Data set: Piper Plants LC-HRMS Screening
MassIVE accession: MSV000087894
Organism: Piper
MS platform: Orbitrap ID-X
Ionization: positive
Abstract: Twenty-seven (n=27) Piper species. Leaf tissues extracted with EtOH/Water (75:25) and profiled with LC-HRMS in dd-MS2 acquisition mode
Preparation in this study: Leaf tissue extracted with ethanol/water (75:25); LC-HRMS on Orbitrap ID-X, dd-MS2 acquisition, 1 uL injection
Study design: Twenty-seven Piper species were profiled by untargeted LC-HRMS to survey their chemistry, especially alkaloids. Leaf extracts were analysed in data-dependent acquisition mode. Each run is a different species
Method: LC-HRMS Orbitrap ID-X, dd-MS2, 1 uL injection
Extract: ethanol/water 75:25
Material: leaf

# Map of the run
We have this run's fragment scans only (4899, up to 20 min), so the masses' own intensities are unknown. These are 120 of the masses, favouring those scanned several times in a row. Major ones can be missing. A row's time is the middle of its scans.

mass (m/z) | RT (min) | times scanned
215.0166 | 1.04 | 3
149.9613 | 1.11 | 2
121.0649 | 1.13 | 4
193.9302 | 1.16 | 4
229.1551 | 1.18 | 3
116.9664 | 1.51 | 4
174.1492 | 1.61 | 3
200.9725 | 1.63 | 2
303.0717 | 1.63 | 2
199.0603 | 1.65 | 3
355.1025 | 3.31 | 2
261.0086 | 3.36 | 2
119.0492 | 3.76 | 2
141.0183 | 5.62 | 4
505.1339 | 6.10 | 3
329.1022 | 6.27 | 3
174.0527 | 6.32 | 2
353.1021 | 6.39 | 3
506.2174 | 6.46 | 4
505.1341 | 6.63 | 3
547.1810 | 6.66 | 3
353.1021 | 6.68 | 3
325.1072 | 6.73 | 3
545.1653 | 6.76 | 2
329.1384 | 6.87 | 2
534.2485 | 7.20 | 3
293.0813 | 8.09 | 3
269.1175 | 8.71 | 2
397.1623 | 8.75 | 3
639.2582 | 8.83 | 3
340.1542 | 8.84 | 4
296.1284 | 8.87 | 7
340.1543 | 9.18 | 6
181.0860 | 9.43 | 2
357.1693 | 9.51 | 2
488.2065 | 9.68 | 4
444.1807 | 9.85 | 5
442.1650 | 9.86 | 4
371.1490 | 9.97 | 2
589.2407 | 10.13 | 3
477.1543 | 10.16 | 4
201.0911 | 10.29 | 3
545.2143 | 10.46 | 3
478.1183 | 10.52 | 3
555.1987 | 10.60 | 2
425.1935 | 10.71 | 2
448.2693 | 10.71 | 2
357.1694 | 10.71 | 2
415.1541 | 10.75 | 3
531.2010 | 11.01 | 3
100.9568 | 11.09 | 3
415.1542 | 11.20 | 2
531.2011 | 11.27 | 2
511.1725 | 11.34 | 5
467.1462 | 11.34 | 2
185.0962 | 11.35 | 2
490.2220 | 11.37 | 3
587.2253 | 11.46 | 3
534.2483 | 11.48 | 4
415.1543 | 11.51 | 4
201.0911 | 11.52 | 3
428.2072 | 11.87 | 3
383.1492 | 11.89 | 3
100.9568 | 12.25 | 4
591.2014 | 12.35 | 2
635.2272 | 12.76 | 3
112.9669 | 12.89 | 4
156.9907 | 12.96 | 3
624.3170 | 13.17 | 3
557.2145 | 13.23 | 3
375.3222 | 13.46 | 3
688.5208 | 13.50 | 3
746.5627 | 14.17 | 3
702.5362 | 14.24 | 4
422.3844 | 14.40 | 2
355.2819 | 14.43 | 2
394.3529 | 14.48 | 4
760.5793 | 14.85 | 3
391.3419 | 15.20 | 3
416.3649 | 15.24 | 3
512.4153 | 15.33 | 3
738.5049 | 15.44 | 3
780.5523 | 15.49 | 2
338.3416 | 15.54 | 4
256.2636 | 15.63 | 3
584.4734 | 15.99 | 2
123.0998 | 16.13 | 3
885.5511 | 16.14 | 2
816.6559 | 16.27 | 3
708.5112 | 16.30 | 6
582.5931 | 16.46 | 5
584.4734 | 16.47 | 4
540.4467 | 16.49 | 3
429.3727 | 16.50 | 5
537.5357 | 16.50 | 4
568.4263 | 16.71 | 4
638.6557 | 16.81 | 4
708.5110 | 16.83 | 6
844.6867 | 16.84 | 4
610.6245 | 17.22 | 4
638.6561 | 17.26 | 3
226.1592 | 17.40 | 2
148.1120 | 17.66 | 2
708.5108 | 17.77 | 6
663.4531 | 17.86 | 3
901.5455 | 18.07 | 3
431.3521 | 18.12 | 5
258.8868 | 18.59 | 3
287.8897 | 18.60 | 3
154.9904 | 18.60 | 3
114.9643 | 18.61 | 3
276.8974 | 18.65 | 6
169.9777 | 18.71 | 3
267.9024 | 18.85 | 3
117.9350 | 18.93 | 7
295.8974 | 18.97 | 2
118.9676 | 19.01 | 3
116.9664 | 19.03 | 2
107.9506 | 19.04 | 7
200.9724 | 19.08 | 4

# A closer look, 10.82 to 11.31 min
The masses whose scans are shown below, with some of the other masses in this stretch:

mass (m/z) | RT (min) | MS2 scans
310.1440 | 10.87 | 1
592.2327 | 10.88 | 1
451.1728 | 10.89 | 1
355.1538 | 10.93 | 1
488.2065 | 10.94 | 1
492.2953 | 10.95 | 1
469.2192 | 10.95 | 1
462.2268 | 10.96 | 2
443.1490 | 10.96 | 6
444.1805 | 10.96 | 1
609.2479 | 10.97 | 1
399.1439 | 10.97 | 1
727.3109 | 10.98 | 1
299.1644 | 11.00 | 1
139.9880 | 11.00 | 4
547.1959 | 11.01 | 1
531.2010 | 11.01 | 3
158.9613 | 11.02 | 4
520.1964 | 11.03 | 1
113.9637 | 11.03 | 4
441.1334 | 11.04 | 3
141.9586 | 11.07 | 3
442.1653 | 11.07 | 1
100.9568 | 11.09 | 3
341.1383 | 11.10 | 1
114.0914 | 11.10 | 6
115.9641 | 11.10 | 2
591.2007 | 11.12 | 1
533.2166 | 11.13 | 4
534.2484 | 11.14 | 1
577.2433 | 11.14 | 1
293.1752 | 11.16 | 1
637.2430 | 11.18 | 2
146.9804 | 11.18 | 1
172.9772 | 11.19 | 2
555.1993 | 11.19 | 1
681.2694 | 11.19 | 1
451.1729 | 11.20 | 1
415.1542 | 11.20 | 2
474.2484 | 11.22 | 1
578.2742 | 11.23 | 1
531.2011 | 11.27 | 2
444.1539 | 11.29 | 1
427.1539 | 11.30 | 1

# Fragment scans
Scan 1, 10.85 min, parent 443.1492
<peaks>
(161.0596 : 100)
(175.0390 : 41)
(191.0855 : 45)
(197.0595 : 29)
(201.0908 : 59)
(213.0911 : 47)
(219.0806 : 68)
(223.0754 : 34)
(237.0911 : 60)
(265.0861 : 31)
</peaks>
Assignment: Ion C27H23O6+, likely [M+H]+ of C27H22O6; structure open.
Structure candidates for C27H22O6 [M+H]+, most likely first:
- Mulberrofuran H, CC12C=C(c3c(O)cc(-c4cc5ccc(O)cc5o4)cc3O)CC(C1)c1ccc(O)cc1O2, p=60%
- not listed, p=40%
Annotated peaks:
- 161.0596 = C10H9O2+
- 175.0390 = C10H7O3+
- 191.0855 = C15H11+
- 197.0595 = C13H9O2+
- 201.0908 = C13H13O2+
- 213.0911 = C14H13O2+
- 219.0806 = C16H11O+
- 223.0754 = C15H11O2+
- 237.0911 = C16H13O2+
- 265.0861 = C17H13O3+

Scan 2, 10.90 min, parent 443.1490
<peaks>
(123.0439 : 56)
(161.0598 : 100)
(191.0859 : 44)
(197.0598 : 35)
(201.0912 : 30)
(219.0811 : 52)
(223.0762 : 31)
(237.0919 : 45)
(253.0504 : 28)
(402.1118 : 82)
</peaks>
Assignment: Ion C27H23O6+, likely [M+H]+ of C27H22O6; structure open. Likely class: 2-arylbenzofuran flavonoids.
Structure candidates for C27H22O6 [M+H]+, most likely first:
- Mulberrofuran H, CC12C=C(c3c(O)cc(-c4cc5ccc(O)cc5o4)cc3O)CC(C1)c1ccc(O)cc1O2, p=60%
- not listed, p=40%
Annotated peaks:
- 123.0439 = C7H7O2+
- 161.0598 = C10H9O2+
- 191.0859 = C15H11+
- 197.0598 = C13H9O2+
- 201.0912 = C13H13O2+
- 219.0811 = C16H11O+

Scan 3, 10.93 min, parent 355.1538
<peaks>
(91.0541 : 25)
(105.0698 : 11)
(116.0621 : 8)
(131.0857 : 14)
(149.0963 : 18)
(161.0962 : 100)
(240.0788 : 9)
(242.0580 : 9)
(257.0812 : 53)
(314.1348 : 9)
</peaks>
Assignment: Tentative composition C21H23O5+.
Annotated peaks:
- 91.0541 = C7H7+
- 105.0698 = C8H9+
- 131.0857 = C10H11+
- 149.0963 = C10H13O+
- 161.0962 = C11H13O+
- 257.0812 = C15H13O4+

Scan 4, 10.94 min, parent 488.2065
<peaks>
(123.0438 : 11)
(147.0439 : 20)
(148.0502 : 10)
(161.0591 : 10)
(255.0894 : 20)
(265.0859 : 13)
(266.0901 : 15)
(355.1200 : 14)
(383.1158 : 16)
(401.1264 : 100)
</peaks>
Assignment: By mass alone: 123.0438 C7H7O2+. Candidate ion formulas, none certain: C21H34N3O8S+, score 0.33.

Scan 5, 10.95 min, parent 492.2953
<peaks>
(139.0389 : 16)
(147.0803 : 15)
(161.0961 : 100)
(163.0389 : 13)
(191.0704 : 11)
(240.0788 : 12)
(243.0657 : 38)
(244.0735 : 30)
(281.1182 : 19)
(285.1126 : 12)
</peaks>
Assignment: By mass alone: 139.0389 C7H7O3+.

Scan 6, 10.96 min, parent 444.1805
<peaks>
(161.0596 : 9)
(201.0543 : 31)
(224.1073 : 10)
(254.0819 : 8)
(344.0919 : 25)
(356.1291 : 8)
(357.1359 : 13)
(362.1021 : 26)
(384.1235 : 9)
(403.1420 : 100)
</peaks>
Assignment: Tentative composition C27H26NO5+.
Annotated peaks:
- 161.0596 = C10H9O2+
- 201.0543 = C12H9O3+
- 224.1073 = C15H14NO+
- 254.0819 = C15H12NO3+
- 344.0919 = C21H14NO4+
- 357.1359 = C23H19NO3+•
- 362.1021 = C21H16NO5+
- 384.1235 = C24H18NO4+
- 403.1420 = C24H21NO5+•

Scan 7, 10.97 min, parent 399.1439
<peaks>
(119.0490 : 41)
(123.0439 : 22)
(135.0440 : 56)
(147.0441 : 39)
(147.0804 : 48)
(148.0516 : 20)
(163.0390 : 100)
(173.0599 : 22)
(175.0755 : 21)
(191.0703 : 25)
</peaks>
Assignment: Ion C22H23O7+, likely [M+H]+ of C22H22O7; structure open.
Annotated peaks:
- 119.0490 = C8H7O+
- 123.0439 = C7H7O2+
- 135.0440 = C8H7O2+
- 147.0441 = C9H7O2+
- 147.0804 = C10H11O+
- 148.0516 = C9H8O2+•
- 163.0390 = C9H7O3+
- 173.0599 = C11H9O2+
- 175.0755 = C11H11O2+
- 191.0703 = C11H11O3+

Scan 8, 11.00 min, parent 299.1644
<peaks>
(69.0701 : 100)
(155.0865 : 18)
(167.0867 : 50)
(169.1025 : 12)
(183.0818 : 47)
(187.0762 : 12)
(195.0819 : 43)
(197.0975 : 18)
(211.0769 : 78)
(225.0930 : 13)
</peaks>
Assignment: Tentative composition C19H23O3+.

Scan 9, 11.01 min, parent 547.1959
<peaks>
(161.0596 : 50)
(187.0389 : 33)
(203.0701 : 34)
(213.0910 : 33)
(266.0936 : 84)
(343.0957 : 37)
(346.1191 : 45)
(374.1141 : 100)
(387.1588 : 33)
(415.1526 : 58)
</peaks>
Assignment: Losses from the precursor: C5H8O4 to 415.1526. Candidate ion formulas, none certain: C31H31O9+, score 0.66. If right, neutral C31H30O9, [M+H]+. If C31H31O9+: fragments: 415.1526 C26H23O5+, 387.1588 C25H23O4+, 343.0957 C22H15O4+, 213.0910 C14H13O2+, 203.0701 C12H11O3+, 187.0389 C11H7O3+, 161.0596 C10H9O2+.

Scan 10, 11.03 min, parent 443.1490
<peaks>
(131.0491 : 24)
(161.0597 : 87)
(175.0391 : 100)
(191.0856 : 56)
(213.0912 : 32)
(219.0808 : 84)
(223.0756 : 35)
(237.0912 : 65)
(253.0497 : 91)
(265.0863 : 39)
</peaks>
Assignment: Ion C27H23O6+, likely [M+H]+ of C27H22O6; structure open.
Structure candidates for C27H22O6 [M+H]+, most likely first:
- Mulberrofuran H, CC12C=C(c3c(O)cc(-c4cc5ccc(O)cc5o4)cc3O)CC(C1)c1ccc(O)cc1O2, p=60%
- not listed, p=40%
Annotated peaks:
- 131.0491 = C9H7O+
- 161.0597 = C10H9O2+
- 175.0391 = C10H7O3+
- 191.0856 = C15H11+
- 213.0912 = C14H13O2+
- 219.0808 = C16H11O+
- 223.0756 = C15H11O2+
- 237.0912 = C16H13O2+
- 253.0497 = C15H9O4+
- 265.0863 = C17H13O3+

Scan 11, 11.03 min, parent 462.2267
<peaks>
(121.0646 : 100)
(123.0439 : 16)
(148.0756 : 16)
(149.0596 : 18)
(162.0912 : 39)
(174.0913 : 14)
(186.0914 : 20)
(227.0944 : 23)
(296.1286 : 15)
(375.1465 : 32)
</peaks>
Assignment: Ion C28H32NO5+, likely [M+H]+ of C28H31NO5; structure open.
Annotated peaks:
- 121.0646 = C8H9O+
- 123.0439 = C7H7O2+
- 148.0756 = C9H10NO+
- 149.0596 = C9H9O2+
- 162.0912 = C10H12NO+
- 174.0913 = C11H12NO+
- 186.0914 = C12H12NO+
- 227.0944 = C14H13NO2+•
- 296.1286 = C18H18NO3+
- 375.1465 = C23H21NO4+•

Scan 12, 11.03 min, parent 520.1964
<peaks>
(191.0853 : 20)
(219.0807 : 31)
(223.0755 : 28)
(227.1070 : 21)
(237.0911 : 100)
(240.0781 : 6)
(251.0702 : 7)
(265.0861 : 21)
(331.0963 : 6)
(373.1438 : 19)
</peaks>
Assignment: Candidate ion formulas, none certain: C29H30NO8+, score 0.63. If right, neutral C29H29NO8, [M+H]+. If C29H30NO8+: fragments: 373.1438 C24H21O4+, 331.0963 C21H15O4+, 265.0861 C17H13O3+, 251.0702 C16H11O3+, 237.0911 C16H13O2+, 227.1070 C15H15O2+, 223.0755 C15H11O2+, 219.0807 C16H11O+, 191.0853 C15H11+.

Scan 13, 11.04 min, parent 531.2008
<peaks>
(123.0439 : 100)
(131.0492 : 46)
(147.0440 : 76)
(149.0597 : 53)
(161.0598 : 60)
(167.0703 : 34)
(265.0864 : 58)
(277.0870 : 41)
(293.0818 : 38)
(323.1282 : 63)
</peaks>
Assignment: By mass alone: 167.0703 C9H11O3+, 123.0439 C7H7O2+.

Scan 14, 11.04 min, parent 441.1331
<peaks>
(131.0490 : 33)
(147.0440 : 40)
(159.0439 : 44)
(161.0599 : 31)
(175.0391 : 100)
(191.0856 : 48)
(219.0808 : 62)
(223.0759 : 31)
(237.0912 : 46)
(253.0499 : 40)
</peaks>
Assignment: Probably not a sample metabolite as such: calcium adduct ion, CaC15H31NO9S+.

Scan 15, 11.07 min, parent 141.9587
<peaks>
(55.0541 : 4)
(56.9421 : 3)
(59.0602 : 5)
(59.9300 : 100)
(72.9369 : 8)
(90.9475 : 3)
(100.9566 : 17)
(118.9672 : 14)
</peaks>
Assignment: Reads as inorganic or metal-containing ion.

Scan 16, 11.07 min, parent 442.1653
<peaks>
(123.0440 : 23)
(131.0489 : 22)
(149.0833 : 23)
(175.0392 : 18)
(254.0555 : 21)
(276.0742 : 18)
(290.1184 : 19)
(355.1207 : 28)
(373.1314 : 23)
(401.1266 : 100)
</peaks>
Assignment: By mass alone: 123.0440 C7H7O2+.

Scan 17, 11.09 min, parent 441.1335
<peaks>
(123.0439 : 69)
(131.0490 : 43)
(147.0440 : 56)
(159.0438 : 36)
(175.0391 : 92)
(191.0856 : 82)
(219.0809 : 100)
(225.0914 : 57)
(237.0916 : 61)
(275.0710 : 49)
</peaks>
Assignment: Probably not a sample metabolite as such: calcium adduct ion, CaC15H31NO9S+.

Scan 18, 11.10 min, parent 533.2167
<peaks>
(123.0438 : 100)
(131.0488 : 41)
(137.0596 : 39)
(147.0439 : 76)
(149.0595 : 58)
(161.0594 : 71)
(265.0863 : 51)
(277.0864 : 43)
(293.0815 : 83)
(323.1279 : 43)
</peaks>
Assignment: Candidate ion formulas, none certain: C31H33O8+, score 0.71. If C31H33O8+: peaks explained: 323.1279 C20H19O4+, 293.0815 C18H13O4+, 277.0864 C18H13O3+, 265.0863 C17H13O3+, 161.0594 C10H9O2+, 149.0595 C9H9O2+, 147.0439 C9H7O2+, 137.0596 C8H9O2+, 131.0488 C9H7O+, 123.0438 C7H7O2+.

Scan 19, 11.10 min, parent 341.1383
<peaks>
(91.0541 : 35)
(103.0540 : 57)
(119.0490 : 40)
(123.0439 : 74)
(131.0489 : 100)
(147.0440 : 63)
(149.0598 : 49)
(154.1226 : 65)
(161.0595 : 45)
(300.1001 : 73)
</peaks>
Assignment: The ion is C20H21O5+.
Annotated peaks:
- 91.0541 = C7H7+
- 103.0540 = C8H7+
- 119.0490 = C8H7O+
- 123.0439 = C7H7O2+
- 131.0489 = C9H7O+
- 147.0440 = C9H7O2+
- 149.0598 = C9H9O2+
- 161.0595 = C10H9O2+

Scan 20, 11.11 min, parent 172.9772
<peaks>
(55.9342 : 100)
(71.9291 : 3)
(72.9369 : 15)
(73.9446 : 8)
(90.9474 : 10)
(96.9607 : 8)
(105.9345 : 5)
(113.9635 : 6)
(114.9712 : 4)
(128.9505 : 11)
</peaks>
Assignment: Reads as inorganic or metal-containing ion.

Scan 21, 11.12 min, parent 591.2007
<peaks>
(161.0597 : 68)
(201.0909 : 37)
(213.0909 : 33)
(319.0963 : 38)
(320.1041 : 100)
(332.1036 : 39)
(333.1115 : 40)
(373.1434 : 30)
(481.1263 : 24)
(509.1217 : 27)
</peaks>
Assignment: Candidate ion formulas, none certain: C36H31O8+, score 0.39.

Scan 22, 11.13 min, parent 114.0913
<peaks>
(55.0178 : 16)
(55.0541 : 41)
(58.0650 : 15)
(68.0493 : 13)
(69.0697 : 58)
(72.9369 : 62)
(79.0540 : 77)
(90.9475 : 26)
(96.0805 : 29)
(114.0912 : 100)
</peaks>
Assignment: Ion C6H12NO+, likely [M+H]+ of C6H11NO; structure open.
Structure candidates, most likely first:
- Caprolactam, OC1=NCCCCC1 as [M+H]+, p=12%
- Aminocaproic acid, NCCCCCC(=O)O as [M+H-H2O]+, p=4%
- Leucine, CC(C)CC(N)C(=O)O as [M+H-H2O]+, p=4%
- 3-iminohexan-2-one, CCCC(=N)C(C)=O as [M+H]+, p=3%
- not listed, p=77%
Annotated peaks:
- 55.0178 = C3H3O+
- 55.0541 = C4H7+
- 58.0650 = C3H8N+
- 68.0493 = C4H6N+
- 69.0697 = C5H9+
- 79.0540 = C6H7+
- 96.0805 = C6H10N+
- 114.0912 = C6H12NO+ (precursor)

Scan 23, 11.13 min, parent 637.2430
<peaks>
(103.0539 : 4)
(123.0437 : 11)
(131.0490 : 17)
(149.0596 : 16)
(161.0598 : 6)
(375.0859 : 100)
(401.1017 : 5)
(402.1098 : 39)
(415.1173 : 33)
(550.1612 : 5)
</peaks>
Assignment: Candidate ion formulas, none certain: C38H37O9+, score 0.66. If right, neutral C38H36O9, [M+H]+. If C38H37O9+: fragments: 415.1173 C25H19O6+, 401.1017 C24H17O6+, 375.0859 C22H15O6+, 161.0598 C10H9O2+, 149.0596 C9H9O2+, 131.0490 C9H7O+, 123.0437 C7H7O2+.

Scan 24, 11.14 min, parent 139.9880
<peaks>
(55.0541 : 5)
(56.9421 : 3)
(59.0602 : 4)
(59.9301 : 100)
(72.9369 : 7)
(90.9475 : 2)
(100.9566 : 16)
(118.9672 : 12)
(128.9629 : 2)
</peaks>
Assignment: Reads as inorganic or metal-containing ion.

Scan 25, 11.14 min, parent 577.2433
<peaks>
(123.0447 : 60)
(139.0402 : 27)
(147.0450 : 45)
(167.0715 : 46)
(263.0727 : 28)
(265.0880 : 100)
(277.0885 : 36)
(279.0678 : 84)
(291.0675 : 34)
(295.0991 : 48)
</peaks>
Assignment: No confident match or formula.

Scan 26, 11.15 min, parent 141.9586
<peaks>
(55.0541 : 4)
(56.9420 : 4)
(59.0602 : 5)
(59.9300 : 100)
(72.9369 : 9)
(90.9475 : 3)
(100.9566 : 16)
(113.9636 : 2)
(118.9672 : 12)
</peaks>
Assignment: Reads as inorganic or metal-containing ion.

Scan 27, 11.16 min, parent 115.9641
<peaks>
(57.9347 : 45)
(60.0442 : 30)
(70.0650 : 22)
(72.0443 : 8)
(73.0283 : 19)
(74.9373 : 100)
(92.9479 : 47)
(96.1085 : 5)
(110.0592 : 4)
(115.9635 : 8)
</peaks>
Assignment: Probably not a sample metabolite as such: nickel adduct ion, NiC2H4NO+.

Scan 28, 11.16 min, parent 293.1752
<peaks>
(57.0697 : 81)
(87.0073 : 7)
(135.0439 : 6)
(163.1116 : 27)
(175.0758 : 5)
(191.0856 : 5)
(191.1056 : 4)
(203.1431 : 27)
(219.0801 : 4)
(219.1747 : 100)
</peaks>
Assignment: Ion C17H25O4+, likely [M+H]+ of C17H24O4; structure open.
Structure candidates for C17H24O4 [M+H]+, most likely first:
- 3-(3,5-ditert-butyl-4-hydroxyphenyl)-2-oxopropanoic acid, CC(C)(C)c1cc(CC(=O)C(=O)O)cc(C(C)(C)C)c1O, p=48%
- not listed, p=52%
Annotated peaks:
- 57.0697 = C4H9+
- 87.0073 = C3H3O3+
- 135.0439 = C8H7O2+
- 163.1116 = C11H15O+
- 175.0758 = C11H11O2+
- 191.0856 = C15H11+
- 191.1056 = C12H15O2+
- 203.1431 = C14H19O+
- 219.1747 = C15H23O+

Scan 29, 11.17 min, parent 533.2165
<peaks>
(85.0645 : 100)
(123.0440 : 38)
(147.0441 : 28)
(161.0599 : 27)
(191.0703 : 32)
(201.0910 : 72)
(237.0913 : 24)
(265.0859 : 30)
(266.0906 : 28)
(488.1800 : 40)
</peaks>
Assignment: By mass alone: 123.0440 C7H7O2+, 85.0645 C5H9O+.

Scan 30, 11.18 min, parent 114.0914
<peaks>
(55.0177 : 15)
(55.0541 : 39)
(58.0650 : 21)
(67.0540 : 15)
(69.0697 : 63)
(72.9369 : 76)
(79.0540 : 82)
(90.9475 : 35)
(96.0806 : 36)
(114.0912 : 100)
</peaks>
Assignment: Ion C6H12NO+, likely [M+H]+ of C6H11NO; structure open.
Structure candidates, most likely first:
- Caprolactam, OC1=NCCCCC1 as [M+H]+, p=12%
- Aminocaproic acid, NCCCCCC(=O)O as [M+H-H2O]+, p=4%
- Leucine, CC(C)CC(N)C(=O)O as [M+H-H2O]+, p=4%
- 3-iminohexan-2-one, CCCC(=N)C(C)=O as [M+H]+, p=3%
- not listed, p=77%
Annotated peaks:
- 55.0177 = C3H3O+
- 55.0541 = C4H7+
- 58.0650 = C3H8N+
- 67.0540 = C5H7+
- 69.0697 = C5H9+
- 79.0540 = C6H7+
- 96.0806 = C6H10N+
- 114.0912 = C6H12NO+ (precursor)

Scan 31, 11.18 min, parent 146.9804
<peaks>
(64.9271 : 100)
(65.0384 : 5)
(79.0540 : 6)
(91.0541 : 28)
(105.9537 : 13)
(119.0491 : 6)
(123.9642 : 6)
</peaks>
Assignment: Unassigned.

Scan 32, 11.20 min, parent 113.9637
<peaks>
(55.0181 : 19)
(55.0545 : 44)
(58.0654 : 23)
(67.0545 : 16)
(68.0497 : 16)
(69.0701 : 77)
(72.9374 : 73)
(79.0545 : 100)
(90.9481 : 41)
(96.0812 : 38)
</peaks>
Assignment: Not annotated.

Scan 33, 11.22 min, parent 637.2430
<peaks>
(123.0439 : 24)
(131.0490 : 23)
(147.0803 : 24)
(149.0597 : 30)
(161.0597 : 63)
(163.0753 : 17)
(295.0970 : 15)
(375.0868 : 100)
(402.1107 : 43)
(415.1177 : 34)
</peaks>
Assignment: Candidate ion formulas, none certain: C38H37O9+, score 0.64. If right, neutral C38H36O9, [M+H]+. If C38H37O9+: assigned ions: 415.1177 C25H19O6+, 375.0868 C22H15O6+, 295.0970 C18H15O4+, 163.0753 C10H11O2+, 161.0597 C10H9O2+, 149.0597 C9H9O2+, 147.0803 C10H11O+, 131.0490 C9H7O+, 123.0439 C7H7O2+.

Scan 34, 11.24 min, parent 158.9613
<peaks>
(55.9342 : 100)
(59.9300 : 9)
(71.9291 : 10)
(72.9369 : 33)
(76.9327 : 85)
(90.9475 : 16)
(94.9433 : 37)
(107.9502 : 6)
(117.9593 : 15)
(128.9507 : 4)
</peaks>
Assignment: Reads as salt cluster ion.

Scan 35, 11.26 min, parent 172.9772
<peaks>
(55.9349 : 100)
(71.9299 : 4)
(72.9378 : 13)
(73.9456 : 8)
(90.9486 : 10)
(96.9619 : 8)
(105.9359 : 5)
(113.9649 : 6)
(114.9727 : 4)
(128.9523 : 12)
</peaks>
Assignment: Reads as inorganic or metal-containing ion.

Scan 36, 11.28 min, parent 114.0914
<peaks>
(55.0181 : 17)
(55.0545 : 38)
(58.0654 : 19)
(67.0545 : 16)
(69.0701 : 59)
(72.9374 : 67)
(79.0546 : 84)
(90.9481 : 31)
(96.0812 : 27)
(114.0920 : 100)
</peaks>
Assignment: Ion C6H12NO+, likely [M+H]+ of C6H11NO; structure open.
Structure candidates, most likely first:
- Caprolactam, OC1=NCCCCC1 as [M+H]+, p=12%
- Aminocaproic acid, NCCCCCC(=O)O as [M+H-H2O]+, p=4%
- Leucine, CC(C)CC(N)C(=O)O as [M+H-H2O]+, p=4%
- 3-iminohexan-2-one, CCCC(=N)C(C)=O as [M+H]+, p=3%
- not listed, p=77%
Annotated peaks:
- 55.0181 = C3H3O+
- 55.0545 = C4H7+
- 58.0654 = C3H8N+
- 67.0545 = C5H7+
- 69.0701 = C5H9+
- 79.0546 = C6H7+
- 96.0812 = C6H10N+
- 114.0920 = C6H12NO+ (precursor)

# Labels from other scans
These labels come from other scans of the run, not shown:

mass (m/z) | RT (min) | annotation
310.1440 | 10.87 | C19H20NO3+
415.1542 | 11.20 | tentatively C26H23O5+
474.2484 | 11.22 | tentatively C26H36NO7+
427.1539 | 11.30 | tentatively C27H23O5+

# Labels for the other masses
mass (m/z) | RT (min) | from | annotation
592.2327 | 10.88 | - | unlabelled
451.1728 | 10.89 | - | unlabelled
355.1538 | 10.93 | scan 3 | tentatively C21H23O5+
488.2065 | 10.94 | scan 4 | unlabelled
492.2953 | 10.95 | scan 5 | unlabelled
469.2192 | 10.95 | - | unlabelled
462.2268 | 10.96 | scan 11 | probably C28H31NO5 [M+H]+
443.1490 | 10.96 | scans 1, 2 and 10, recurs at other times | probably C27H22O6 [M+H]+ (perhaps background, or a peak's tail)
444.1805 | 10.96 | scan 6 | tentatively C27H26NO5+
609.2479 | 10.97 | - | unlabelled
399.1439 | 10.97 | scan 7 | probably C22H22O7 [M+H]+
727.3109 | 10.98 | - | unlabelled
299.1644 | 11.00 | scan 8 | tentatively C19H23O3+
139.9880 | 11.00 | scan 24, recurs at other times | probably an inorganic or metal-containing ion (perhaps background, or a peak's tail)
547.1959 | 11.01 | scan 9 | unlabelled
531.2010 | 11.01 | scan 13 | unlabelled
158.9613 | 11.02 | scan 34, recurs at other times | probably a salt cluster ion (perhaps background, or a peak's tail)
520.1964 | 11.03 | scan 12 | unlabelled
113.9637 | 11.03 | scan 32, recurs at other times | unlabelled (perhaps background, or a peak's tail)
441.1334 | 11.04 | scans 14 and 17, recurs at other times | probably a calcium adduct ion (perhaps background, or a peak's tail)
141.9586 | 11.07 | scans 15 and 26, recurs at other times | probably an inorganic or metal-containing ion (perhaps background, or a peak's tail)
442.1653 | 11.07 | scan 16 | unlabelled
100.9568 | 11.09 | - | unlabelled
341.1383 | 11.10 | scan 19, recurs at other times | C20H21O5+ (perhaps background, or a peak's tail)
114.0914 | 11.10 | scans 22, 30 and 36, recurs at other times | probably C6H11NO [M+H]+ (perhaps background, or a peak's tail)
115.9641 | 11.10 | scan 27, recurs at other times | probably a nickel adduct ion (perhaps background, or a peak's tail)
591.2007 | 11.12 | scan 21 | unlabelled
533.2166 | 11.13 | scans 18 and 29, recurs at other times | unlabelled (perhaps background, or a peak's tail)
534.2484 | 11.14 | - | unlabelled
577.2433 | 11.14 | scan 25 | unlabelled
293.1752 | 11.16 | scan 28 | probably C17H24O4 [M+H]+
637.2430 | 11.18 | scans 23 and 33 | unlabelled
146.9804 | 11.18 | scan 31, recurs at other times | unlabelled (perhaps background, or a peak's tail)
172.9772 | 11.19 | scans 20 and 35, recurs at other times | probably an inorganic or metal-containing ion (perhaps background, or a peak's tail)
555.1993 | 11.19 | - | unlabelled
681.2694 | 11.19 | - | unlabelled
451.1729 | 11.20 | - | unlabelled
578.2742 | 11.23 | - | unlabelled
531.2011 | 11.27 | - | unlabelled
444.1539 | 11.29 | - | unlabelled